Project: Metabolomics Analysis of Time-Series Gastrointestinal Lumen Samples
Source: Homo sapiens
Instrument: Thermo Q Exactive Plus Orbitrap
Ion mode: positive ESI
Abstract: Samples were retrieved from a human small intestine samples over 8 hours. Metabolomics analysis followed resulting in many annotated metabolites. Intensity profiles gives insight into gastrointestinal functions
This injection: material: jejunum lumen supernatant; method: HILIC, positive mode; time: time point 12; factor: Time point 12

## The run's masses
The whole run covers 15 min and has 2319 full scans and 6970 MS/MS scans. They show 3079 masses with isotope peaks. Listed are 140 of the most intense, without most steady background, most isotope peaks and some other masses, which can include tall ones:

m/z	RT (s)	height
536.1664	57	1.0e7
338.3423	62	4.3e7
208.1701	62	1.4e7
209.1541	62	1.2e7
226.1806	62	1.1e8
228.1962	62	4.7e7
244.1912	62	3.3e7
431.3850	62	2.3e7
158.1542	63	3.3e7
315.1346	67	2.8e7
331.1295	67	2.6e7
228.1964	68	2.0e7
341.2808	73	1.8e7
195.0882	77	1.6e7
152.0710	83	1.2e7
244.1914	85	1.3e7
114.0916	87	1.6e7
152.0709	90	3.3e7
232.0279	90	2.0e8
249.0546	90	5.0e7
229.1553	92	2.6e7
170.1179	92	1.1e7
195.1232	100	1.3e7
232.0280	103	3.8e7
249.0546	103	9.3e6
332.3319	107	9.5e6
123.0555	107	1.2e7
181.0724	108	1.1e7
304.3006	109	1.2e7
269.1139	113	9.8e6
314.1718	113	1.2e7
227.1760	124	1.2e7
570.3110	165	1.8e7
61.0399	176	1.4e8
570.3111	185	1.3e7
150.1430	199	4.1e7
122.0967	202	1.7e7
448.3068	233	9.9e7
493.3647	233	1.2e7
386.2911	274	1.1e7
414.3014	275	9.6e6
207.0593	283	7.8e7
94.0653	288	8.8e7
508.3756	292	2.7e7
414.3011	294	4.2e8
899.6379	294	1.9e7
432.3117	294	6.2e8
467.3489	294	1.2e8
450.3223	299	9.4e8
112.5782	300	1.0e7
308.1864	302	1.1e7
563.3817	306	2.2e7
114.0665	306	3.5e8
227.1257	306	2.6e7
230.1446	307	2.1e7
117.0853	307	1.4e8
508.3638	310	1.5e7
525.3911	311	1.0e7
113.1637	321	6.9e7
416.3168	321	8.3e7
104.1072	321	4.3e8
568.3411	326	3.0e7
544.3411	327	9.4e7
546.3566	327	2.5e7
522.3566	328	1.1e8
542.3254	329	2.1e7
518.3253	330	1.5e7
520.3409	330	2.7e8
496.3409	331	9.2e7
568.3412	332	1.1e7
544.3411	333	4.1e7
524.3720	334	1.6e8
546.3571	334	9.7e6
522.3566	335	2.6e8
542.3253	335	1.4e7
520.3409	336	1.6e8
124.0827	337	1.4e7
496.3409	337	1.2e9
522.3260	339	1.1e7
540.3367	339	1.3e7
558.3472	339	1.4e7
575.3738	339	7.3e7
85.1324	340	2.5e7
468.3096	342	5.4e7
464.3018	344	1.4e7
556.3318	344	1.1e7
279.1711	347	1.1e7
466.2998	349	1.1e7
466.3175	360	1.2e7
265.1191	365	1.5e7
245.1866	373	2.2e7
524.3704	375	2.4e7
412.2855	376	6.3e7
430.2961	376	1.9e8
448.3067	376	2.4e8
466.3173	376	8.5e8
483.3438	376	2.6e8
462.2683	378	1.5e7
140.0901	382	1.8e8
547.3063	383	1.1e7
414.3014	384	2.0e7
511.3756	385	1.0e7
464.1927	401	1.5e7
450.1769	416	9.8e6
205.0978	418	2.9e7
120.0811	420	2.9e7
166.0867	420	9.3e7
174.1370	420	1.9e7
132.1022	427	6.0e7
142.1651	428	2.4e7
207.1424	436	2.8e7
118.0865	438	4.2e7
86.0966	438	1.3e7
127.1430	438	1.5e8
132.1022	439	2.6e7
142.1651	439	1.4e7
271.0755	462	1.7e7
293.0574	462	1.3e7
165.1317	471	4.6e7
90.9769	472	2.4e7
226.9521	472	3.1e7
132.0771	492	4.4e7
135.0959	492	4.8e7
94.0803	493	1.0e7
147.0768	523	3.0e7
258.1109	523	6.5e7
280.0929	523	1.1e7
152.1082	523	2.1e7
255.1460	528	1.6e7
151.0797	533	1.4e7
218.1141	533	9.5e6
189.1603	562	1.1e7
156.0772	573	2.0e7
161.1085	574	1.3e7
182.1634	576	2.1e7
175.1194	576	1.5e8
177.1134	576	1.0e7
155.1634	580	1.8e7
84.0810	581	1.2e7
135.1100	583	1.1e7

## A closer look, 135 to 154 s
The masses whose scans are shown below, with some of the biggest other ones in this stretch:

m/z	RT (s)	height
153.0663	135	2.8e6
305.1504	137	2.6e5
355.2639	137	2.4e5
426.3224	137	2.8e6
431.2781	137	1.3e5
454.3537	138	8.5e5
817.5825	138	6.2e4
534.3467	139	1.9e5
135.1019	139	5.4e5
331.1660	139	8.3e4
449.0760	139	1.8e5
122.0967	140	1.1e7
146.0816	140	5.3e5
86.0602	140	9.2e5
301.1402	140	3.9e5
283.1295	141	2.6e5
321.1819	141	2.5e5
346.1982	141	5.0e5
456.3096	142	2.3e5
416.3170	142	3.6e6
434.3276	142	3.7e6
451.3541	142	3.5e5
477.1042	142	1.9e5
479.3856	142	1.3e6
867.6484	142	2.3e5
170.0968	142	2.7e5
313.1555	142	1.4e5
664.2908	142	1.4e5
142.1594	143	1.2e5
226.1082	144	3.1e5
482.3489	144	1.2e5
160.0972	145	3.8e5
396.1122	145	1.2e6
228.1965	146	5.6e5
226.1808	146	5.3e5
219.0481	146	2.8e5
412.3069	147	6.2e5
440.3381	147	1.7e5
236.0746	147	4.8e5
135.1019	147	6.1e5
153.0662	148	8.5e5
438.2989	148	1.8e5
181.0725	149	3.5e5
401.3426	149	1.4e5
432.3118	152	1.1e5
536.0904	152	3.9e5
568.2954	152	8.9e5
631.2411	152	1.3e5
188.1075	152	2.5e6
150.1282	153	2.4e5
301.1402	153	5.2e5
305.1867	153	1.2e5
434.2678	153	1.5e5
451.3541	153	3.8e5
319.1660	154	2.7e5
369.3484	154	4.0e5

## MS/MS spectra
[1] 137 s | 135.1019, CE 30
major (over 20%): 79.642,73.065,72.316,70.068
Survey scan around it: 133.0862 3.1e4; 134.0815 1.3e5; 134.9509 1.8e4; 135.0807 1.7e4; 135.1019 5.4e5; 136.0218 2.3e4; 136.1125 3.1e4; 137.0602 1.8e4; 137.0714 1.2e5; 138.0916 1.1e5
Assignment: Ion formula C6H15O3+; adduct and structure open. A better scan would help confirm this. Some main peaks are unassigned, so the spectrum may be mixed.

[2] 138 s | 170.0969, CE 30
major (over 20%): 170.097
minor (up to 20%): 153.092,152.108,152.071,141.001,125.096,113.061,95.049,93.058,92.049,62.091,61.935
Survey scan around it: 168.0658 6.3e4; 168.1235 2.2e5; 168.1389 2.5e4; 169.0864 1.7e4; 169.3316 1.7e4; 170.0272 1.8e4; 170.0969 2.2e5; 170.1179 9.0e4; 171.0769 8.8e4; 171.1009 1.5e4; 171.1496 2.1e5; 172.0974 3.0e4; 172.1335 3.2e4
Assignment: Ion formula C12H12N+; adduct and structure open.

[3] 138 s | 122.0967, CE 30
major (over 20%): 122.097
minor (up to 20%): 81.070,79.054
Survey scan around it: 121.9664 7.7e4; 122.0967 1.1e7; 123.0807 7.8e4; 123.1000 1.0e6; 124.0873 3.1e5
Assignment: Ion formula C8H12N+; adduct and structure open. A better scan would help confirm this. (p = 0.98).
Peak formulas, by exact mass:
- 122.097 C8H12N+ precursor
- 81.070 C6H9+ loss of C2H3N
- 79.054 C6H7+ loss of C2H5N

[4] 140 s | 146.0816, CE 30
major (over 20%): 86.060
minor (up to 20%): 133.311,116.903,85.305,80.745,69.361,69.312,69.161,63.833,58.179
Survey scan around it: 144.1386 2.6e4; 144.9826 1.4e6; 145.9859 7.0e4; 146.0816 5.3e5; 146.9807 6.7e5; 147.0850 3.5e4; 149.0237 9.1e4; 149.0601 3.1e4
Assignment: Ion formula C6H12NO3+; adduct and structure open. A better scan would help confirm this. Some main peaks are unassigned, so the spectrum may be mixed.

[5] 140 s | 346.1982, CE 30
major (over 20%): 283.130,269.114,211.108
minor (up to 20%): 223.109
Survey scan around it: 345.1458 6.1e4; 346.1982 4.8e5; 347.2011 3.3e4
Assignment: Tentative formulas, best first: C15H28N3O6+ 0.75. If right, neutral C15H27N3O6, [M+H]+. If C15H28N3O6+: peaks explained: 283.130 C13H19N2O5+, 269.114 C12H17N2O5+, 211.108 C10H15N2O3+.

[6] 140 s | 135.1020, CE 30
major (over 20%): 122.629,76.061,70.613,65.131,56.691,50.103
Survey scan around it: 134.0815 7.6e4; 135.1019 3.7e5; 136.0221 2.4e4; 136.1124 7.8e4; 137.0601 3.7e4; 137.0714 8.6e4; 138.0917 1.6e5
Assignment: Ion formula C6H15O3+; adduct and structure open. A better scan would help confirm this. Some main peaks are unassigned, so the spectrum may be mixed.

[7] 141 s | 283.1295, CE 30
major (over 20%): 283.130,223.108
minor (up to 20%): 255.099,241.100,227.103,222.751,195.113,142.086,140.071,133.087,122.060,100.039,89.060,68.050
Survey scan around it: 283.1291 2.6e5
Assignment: Ion formula C13H19N2O5+; adduct and structure open. (p = 0.98). Likely class: Carboxylic acids and derivatives.
Peak formulas, by exact mass:
- 283.130 C13H19N2O5+ precursor
- 255.099 C11H15N2O5+ loss of C2H4
- 227.103 C10H15N2O4+ loss of C3H4O
- 223.108 C11H15N2O3+ loss of C2H4O2
- 195.113 C10H15N2O2+ loss of C3H4O3
- 142.086 C7H12NO2+
- 140.071 C7H10NO2+
- 133.087 C6H13O3+
- 122.060 C7H8NO+
- 100.039 C4H6NO2+
- 89.060 C4H9O2+
- 68.050 C4H6N+

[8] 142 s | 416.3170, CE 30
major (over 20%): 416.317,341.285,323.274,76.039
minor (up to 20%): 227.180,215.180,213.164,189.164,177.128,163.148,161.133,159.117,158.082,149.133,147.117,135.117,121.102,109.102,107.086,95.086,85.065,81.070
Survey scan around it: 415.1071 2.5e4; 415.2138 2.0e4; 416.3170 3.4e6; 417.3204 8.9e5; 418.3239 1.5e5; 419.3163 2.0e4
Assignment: Ion formula C26H42NO3+; adduct and structure open. (p = 1.00). Likely class: Steroids and steroid derivatives. May be an in-source fragment.
Peak formulas, by exact mass:
- 416.317 C26H42NO3+ precursor
- 341.285 C24H37O+ loss of C2H5NO2
- 323.274 C24H35+ loss of C2H7NO3
- 227.180 C17H23+
- 215.180 C16H23+
- 213.164 C16H21+
- 189.164 C14H21+
- 177.128 C12H17O+
- 163.148 C12H19+
- 161.133 C12H17+
- 159.117 C12H15+
- 158.082 C7H12NO3+
- 149.133 C11H17+
- 147.117 C11H15+
- 135.117 C10H15+
- 121.102 C9H13+
- 109.102 C8H13+
- 107.086 C8H11+
- 95.086 C7H11+
- 85.065 C5H9O+
- 81.070 C6H9+
- 76.039 C2H6NO2+

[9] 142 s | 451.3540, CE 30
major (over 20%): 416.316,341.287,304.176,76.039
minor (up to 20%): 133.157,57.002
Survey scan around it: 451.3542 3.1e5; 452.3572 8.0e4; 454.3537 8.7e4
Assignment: Ion formula C26H47N2O4+; adduct and structure open. A better scan would help confirm this. (p = 0.94).
Peak formulas, by exact mass:
- 416.316 C26H42NO3+ loss of H2O + NH3
- 76.039 C2H6NO2+
Ranked candidates for C26H43NO4 [M+NH4]+:
- Glycolithocholic acid, CC(CCC(=O)NCC(=O)O)C1CCC2C3CCC4CC(O)CCC4(C)C3CCC12C, p=0.25
- none of these, p=0.75

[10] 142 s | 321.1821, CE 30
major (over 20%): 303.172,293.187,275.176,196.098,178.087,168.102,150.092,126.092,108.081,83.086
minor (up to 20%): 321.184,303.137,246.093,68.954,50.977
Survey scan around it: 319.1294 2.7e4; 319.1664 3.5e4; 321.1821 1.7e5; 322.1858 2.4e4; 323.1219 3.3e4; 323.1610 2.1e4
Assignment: Ion C17H25N2O4+, likely [M+H]+ of C17H24N2O4; structure open. (p = 0.90).
Peak formulas, by exact mass:
- 321.184 C17H25N2O4+ precursor
- 303.172 C17H23N2O3+ loss of H2O
- 293.187 C16H25N2O3+ loss of CO
- 275.176 C16H23N2O2+ loss of CH2O2
- 196.098 C10H14NO3+
- 178.087 C10H12NO2+
- 168.102 C9H14NO2+
- 150.092 C9H12NO+
- 126.092 C7H12NO+
- 108.081 C7H10N+
- 83.086 C6H11+

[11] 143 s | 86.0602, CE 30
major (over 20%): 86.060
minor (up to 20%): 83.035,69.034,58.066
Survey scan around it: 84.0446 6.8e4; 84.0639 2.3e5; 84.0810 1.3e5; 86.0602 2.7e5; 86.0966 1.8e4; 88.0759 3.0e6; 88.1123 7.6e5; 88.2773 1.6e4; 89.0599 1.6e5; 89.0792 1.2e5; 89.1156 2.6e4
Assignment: Appears at about the same time as scan 4, which has this ion among its fragments, so it may be a piece formed before the scan. Without that clue: Ion C4H8NO+, likely [M+H]+ of C4H7NO; structure open. (p = 0.97).
Peak formulas, by exact mass:
- 86.060 C4H8NO+ precursor
- 69.034 C4H5O+ loss of NH3
- 58.066 C3H8N+ loss of CO
Ranked candidates:
- gamma-Aminobutyric acid, NCCCC(=O)O as [M+H-H2O]+, p=0.05
- 2-Pyrrolidinone, OC1=NCCC1 as [M+H]+, p=0.03
- Methacrylamide, C=C(C)C(N)=O as [M+H]+, p=0.03
- none of these, p=0.89

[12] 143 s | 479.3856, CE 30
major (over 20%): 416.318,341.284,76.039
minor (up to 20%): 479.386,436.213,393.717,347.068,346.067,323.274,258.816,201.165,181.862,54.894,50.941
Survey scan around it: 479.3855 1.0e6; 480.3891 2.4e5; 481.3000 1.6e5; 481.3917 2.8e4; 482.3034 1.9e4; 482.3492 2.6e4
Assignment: Ion formula probably C28H51N2O4+. A better scan would help confirm this. (p = 0.70).
Peak formulas, by exact mass:
- 479.386 C28H51N2O4+ precursor
- 416.318 C26H42NO3+
- 201.165 C15H21+
- 76.039 C2H6NO2+

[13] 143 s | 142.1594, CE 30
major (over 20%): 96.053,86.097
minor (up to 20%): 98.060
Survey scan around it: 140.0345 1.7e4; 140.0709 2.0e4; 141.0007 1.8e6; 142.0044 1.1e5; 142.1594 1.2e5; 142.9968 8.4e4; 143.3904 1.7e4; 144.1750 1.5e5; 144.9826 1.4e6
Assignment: Ion formula C9H20N+; adduct and structure open. (p = 1.00).
Peak formulas, by exact mass:
- 86.097 C5H12N+ loss of C4H8

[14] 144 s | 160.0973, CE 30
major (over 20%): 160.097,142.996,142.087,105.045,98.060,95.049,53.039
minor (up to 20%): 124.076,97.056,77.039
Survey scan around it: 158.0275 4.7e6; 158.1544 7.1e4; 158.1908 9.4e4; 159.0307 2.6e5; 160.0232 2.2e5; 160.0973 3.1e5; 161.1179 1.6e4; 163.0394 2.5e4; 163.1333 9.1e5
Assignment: Ion C7H14NO3+, likely [M+H]+ of C7H13NO3; structure open. (p = 0.91).
Peak formulas, by exact mass:
- 160.097 C7H14NO3+ precursor
- 142.087 C7H12NO2+ loss of H2O
- 124.076 C7H10NO+ loss of 2 H2O
- 98.060 C5H8NO+ loss of C2H6O2
- 95.049 C6H7O+
- 77.039 C6H5+
- 53.039 C4H5+
Ranked candidates for C7H13NO3 [M+H]+:
- calystegine A3, OC1CC2CCC(O)(N2)C1O, p=0.13
- 8-azabicyclo[3.2.1]octane-1,2,7-triol, OC1CCC2CC(O)C1(O)N2, p=0.08
- none of these, p=0.79

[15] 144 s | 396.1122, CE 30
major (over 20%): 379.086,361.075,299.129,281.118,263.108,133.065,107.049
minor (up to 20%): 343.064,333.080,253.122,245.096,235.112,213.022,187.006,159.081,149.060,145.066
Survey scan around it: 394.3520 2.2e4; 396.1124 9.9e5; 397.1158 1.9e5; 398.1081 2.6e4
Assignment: Tentatively Enterolactone 3''-sulfate, O=C1OCC(Cc2cccc(OS(=O)(=O)O)c2)C1Cc1cccc(O)c1 or a related isomer (C18H18O7S, [M+NH4]+). (p = 0.53). Likely class: Furanoid lignans.
Peak formulas, by exact mass:
- 379.086 C18H19O7S+ loss of NH3
- 361.075 C18H17O6S+ loss of H2O + NH3
- 343.064 C18H15O5S+ loss of 2 H2O + NH3
- 333.080 C17H17O5S+ loss of CH5NO2
- 299.129 C18H19O4+ loss of H3NO3S
- 253.122 C17H17O2+
- 235.112 C17H15O+
- 213.022 C9H9O4S+
- 187.006 C7H7O4S+
- 159.081 C11H11O+
- 149.060 C9H9O2+
- 145.066 C10H9O+
- 133.065 C9H9O+
- 107.049 C7H7O+

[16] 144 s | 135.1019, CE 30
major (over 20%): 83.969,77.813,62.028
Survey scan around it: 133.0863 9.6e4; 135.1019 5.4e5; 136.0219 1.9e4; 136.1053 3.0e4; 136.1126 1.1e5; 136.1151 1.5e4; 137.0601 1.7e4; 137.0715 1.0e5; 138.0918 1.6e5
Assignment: Ion formula C6H15O3+; adduct and structure open. A better scan would help confirm this. Some main peaks are unassigned, so the spectrum may be mixed.

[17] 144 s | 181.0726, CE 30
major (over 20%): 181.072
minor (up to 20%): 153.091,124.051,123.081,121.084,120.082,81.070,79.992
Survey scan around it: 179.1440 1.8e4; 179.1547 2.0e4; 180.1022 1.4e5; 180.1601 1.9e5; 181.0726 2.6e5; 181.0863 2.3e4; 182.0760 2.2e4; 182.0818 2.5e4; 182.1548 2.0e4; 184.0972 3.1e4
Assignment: Tentatively Theophylline, Cn1c(=O)c2[nH]cnc2n(C)c1=O (C7H8N4O2, [M+H]+). (p = 0.51).
Peak formulas, by exact mass:
- 181.072 C7H9N4O2+ precursor
- 124.051 C5H6N3O+ loss of C2H3NO
Ranked candidates for C7H8N4O2 [M+H]+:
- Theophylline, Cn1c(=O)c2[nH]cnc2n(C)c1=O, p=0.51
- Paraxanthine, Cn1c(O)nc2ncn(C)c2c1=O, p=0.09
- CN1C(=O)CNC(=O)c2[nH]cnc21, p=0.05
- none of these, p=0.35

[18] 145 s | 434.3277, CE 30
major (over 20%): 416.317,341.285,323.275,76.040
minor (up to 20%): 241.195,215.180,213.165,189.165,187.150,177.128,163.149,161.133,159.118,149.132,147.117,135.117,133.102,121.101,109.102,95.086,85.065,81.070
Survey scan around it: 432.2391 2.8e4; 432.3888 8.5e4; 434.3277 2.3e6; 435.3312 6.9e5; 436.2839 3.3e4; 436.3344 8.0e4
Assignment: Elutes with scan 9, and together they fit one molecule, C26H43NO4, as [M+NH4]+ there and [M+H]+ here. Level 2: Glycolithocholic acid | C26H43NO4 | [M+H]+ | CC(CCC(=O)NCC(=O)O)C1CCC2C3CCC4CC(O)CCC4(C)C3CCC12C. (Steroids and steroid derivatives).
Peak formulas, by exact mass:
- 416.317 C26H42NO3+ loss of H2O
- 341.285 C24H37O+ loss of C2H7NO3
- 323.275 C24H35+
- 241.195 C18H25+
- 215.180 C16H23+
- 213.165 C16H21+
- 189.165 C14H21+
- 187.150 C14H19+
- 163.149 C12H19+
- 161.133 C12H17+
- 159.118 C12H15+
- 149.132 C11H17+
- 147.117 C11H15+
- 135.117 C10H15+
- 133.102 C10H13+
- 121.101 C9H13+
- 109.102 C8H13+
- 95.086 C7H11+
- 85.065 C5H9O+
- 81.070 C6H9+
- 76.040 C2H6NO2+

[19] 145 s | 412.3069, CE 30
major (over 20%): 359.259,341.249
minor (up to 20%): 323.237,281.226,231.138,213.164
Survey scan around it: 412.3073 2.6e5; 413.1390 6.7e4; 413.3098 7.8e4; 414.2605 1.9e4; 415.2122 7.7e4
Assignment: Ion formula C23H42NO5+; adduct and structure open. (p = 0.99). Likely class: Steroids and steroid derivatives.
Peak formulas, by exact mass:
- 359.259 C23H35O3+ loss of 2 H2O + NH3
- 341.249 C23H33O2+
- 323.237 C23H31O+

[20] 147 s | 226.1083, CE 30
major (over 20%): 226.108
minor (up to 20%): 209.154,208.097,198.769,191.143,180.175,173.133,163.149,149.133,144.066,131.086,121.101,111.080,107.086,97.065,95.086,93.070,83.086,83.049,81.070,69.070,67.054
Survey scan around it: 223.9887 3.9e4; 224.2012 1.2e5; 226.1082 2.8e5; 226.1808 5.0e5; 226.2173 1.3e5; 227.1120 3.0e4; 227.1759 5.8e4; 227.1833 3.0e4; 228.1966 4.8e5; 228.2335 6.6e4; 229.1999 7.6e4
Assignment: Ion formula C11H16NO4+; adduct and structure open. (p = 0.92).
Peak formulas, by exact mass:
- 226.108 C11H16NO4+ precursor
- 208.097 C11H14NO3+ loss of H2O
- 144.066 C6H10NO3+ loss of C5H6O
- 131.086 C10H11+ loss of CH5NO4
- 121.101 C9H13+
- 111.080 C7H11O+
- 107.086 C8H11+
- 97.065 C6H9O+
- 95.086 C7H11+
- 93.070 C7H9+
- 83.086 C6H11+
- 83.049 C5H7O+
- 81.070 C6H9+
- 69.070 C5H9+
- 67.054 C5H7+

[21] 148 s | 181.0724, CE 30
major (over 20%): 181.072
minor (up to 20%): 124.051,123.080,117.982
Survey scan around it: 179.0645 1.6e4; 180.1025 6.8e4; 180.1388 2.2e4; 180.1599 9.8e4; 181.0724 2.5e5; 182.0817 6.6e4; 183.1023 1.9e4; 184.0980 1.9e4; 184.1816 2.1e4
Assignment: Ion C7H9N4O2+, likely [M+H]+ of C7H8N4O2; structure open. (p = 0.91).
Peak formulas, by exact mass:
- 181.072 C7H9N4O2+ precursor
- 124.051 C5H6N3O+ loss of C2H3NO
Ranked candidates for C7H8N4O2 [M+H]+:
- Theophylline, Cn1c(=O)c2[nH]cnc2n(C)c1=O, p=0.41
- Paraxanthine, Cn1c(O)nc2ncn(C)c2c1=O, p=0.12
- Cn1c2ncnc-2c(O)n(C)c1=O, p=0.06
- none of these, p=0.41

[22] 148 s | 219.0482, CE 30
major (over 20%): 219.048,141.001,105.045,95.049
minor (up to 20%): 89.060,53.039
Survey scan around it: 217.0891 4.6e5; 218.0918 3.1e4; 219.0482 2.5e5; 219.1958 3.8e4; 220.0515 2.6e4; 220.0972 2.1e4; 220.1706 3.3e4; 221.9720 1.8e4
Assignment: Ion C12H11O2S+, likely [M+H]+ of C12H10O2S; structure open. (p = 1.00). Likely class: Benzene and substituted derivatives.
Peak formulas, by exact mass:
- 219.048 C12H11O2S+ precursor
- 141.001 C6H5O2S+ loss of C6H6
- 95.049 C6H7O+
- 53.039 C4H5+
Ranked candidates for C12H10O2S [M+H]+:
- Diphenylsulfone, O=S(=O)(c1ccccc1)c1ccccc1, p=0.45
- none of these, p=0.55

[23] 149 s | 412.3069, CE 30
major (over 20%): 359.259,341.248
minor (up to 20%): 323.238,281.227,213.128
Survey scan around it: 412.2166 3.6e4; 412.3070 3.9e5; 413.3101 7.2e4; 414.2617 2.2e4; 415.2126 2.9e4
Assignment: Ion formula C23H42NO5+; adduct and structure open. (p = 0.99). Likely class: Steroids and steroid derivatives.
Peak formulas, by exact mass:
- 359.259 C23H35O3+ loss of 2 H2O + NH3
- 341.248 C23H33O2+
- 323.238 C23H31O+
- 281.227 C21H29+
- 213.128 C15H17O+

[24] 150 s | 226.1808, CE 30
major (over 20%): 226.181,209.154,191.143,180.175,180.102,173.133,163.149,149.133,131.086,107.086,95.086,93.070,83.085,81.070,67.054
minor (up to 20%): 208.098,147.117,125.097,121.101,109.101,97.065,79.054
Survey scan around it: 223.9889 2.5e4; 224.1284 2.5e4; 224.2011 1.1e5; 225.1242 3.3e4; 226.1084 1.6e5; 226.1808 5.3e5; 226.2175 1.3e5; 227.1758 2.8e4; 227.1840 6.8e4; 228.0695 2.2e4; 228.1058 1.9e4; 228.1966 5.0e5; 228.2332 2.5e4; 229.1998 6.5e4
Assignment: Ion formula C13H24NO2+; adduct and structure open. (p = 0.99).
Peak formulas, by exact mass:
- 226.181 C13H24NO2+ precursor
- 209.154 C13H21O2+ loss of NH3
- 191.143 C13H19O+ loss of H2O + NH3
- 180.175 C12H22N+ loss of CH2O2
- 173.133 C13H17+ loss of 2 H2O + NH3
- 163.149 C12H19+ loss of CH5NO2
- 149.133 C11H17+ loss of C2H7NO2
- 147.117 C11H15+
- 131.086 C10H11+
- 125.097 C8H13O+
- 121.101 C9H13+
- 109.101 C8H13+
- 107.086 C8H11+
- 97.065 C6H9O+
- 95.086 C7H11+
- 93.070 C7H9+
- 83.085 C6H11+
- 81.070 C6H9+
- 79.054 C6H7+
- 67.054 C5H7+

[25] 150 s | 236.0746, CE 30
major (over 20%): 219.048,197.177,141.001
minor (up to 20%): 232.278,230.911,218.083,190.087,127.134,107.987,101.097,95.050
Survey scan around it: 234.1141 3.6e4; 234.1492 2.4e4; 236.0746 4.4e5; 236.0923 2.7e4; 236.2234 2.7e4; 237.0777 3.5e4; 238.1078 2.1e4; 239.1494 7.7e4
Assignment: [M+NH4]+ of C12H10O2S, probably Diphenylsulfone, O=S(=O)(c1ccccc1)c1ccccc1. (p = 0.87).
Peak formulas, by exact mass:
- 219.048 C12H11O2S+ loss of NH3
- 190.087 C11H12NO2+ loss of CH2S
- 141.001 C6H5O2S+ (*S(=O)(=O)c1ccccc1)
- 95.050 C6H7O+
Ranked candidates for C12H10O2S [M+NH4]+:
- Diphenylsulfone, O=S(=O)(c1ccccc1)c1ccccc1, p=0.87
- none of these, p=0.13

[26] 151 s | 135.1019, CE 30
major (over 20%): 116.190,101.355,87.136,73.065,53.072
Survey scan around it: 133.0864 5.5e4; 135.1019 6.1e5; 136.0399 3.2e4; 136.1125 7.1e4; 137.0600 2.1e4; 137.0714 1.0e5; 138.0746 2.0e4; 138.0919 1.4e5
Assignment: Ion formula C6H15O3+; adduct and structure open. A better scan would help confirm this. Some main peaks are unassigned, so the spectrum may be mixed.

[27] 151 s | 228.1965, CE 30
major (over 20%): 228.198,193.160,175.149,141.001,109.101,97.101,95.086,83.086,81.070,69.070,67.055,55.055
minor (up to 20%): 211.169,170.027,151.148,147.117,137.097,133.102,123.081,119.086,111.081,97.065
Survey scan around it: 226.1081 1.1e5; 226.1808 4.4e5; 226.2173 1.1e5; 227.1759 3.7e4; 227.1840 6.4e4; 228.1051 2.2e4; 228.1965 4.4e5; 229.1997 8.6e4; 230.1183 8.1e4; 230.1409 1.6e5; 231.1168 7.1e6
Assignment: Ion formula C13H26NO2+; adduct and structure open. (p = 1.00). Likely class: Fatty Acyls.
Peak formulas, by exact mass:
- 228.198 C13H26NO2+ precursor
- 211.169 C13H23O2+ loss of NH3
- 193.160 C13H21O+ loss of H2O + NH3
- 175.149 C13H19+ loss of 2 H2O + NH3
- 151.148 C11H19+ loss of C2H7NO2
- 147.117 C11H15+
- 133.102 C10H13+
- 123.081 C8H11O+
- 119.086 C9H11+
- 111.081 C7H11O+
- 109.101 C8H13+
- 97.101 C7H13+
- 97.065 C6H9O+
- 95.086 C7H11+
- 83.086 C6H11+
- 81.070 C6H9+
- 69.070 C5H9+
- 67.055 C5H7+
- 55.055 C4H7+

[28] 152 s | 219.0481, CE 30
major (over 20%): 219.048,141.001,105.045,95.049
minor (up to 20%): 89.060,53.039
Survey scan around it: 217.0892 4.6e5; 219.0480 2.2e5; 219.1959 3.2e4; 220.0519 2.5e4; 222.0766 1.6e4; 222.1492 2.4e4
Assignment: Ion formula C12H11O2S+; adduct and structure open. (p = 1.00). Likely class: Benzene and substituted derivatives.
Peak formulas, by exact mass:
- 219.048 C12H11O2S+ precursor
- 141.001 C6H5O2S+ loss of C6H6
- 95.049 C6H7O+
- 53.039 C4H5+

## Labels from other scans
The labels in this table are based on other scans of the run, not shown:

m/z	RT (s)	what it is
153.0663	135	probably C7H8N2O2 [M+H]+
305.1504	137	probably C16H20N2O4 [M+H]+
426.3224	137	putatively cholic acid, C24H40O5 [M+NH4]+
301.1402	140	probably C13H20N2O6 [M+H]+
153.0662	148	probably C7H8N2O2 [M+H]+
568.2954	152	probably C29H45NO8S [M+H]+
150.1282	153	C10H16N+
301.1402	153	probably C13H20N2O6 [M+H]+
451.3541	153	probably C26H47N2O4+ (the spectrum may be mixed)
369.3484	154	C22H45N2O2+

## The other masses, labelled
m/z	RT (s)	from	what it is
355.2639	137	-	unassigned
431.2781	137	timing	probably [M+Na]+ of the molecule that gives 426.3224 (putatively cholic acid)
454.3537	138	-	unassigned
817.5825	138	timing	probably [2M+H]+ of the molecule that gives 426.3224 (putatively cholic acid)
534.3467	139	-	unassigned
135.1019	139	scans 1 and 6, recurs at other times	probably C6H15O3+ (the spectrum may be mixed) (perhaps background, or a peak's tail)
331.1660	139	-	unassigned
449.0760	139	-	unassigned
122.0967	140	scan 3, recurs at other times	probably C8H12N+ (perhaps background, or a peak's tail)
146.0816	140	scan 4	probably C6H12NO3+ (the spectrum may be mixed)
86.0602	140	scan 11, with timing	C4H8NO+, probably an in-source fragment of the molecule that gives 146.0816 (C6H12NO3+)
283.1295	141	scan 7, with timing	probably [M+H-H2O]+ of the molecule that gives 301.1402 (C13H20N2O6)
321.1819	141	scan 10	probably C17H24N2O4 [M+H]+
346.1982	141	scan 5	unassigned
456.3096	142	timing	probably [M+Na]+ of the molecule that gives 434.3276 (putatively Glycolithocholic acid)
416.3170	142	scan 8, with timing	probably [M+H-H2O]+ of the molecule that gives 434.3276 (putatively Glycolithocholic acid)
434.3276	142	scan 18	putatively Glycolithocholic acid, C26H43NO4 [M+H]+
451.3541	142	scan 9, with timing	probably [M+NH4]+ of the molecule that gives 434.3276 (putatively Glycolithocholic acid)
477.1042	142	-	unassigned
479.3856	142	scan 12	tentatively C28H51N2O4+
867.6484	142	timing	probably [2M+H]+ of the molecule that gives 434.3276 (putatively Glycolithocholic acid)
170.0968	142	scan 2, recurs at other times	probably C12H12N+ (perhaps background, or a peak's tail)
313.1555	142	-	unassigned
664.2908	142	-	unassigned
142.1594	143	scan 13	C9H20N+
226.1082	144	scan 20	C11H16NO4+
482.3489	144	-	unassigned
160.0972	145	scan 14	probably C7H13NO3 [M+H]+
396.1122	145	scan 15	tentatively Enterolactone 3''-sulfate or an isomer, C18H18O7S [M+NH4]+
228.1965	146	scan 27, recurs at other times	C13H26NO2+ (perhaps background, or a peak's tail)
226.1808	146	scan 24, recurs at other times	C13H24NO2+ (perhaps background, or a peak's tail)
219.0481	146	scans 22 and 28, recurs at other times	probably C12H10O2S [M+H]+ (perhaps background, or a peak's tail)
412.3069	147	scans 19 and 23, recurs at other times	C23H42NO5+ (perhaps background, or a peak's tail)
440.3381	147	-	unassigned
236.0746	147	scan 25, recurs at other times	likely Diphenylsulfone, C12H10O2S [M+NH4]+, usually a lab contaminant (perhaps background, or a peak's tail)
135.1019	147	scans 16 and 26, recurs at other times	probably C6H15O3+ (the spectrum may be mixed) (perhaps background, or a peak's tail)
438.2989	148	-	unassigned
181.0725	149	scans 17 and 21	tentatively Theophylline, C7H8N4O2 [M+H]+
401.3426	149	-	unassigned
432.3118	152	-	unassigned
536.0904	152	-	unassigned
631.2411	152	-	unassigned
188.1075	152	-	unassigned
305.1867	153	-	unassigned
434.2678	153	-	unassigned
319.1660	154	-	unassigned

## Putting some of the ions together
- At 137 s, 3 masses probably come from one molecule, putatively cholic acid (C24H40O5): 426.3224 [M+NH4]+, 431.2781 [M+Na]+ and 817.5825 [2M+H]+.
- At 140 s, 2 masses probably come from one molecule, C13H20N2O6: 301.1402 [M+H]+ and 283.1295 [M+H-H2O]+.
- At 142 s, 5 masses probably come from one molecule, putatively Glycolithocholic acid (C26H43NO4): 434.3276 [M+H]+, 456.3096 [M+Na]+, 451.3541 [M+NH4]+, 416.3170 [M+H-H2O]+ and 867.6484 [2M+H]+.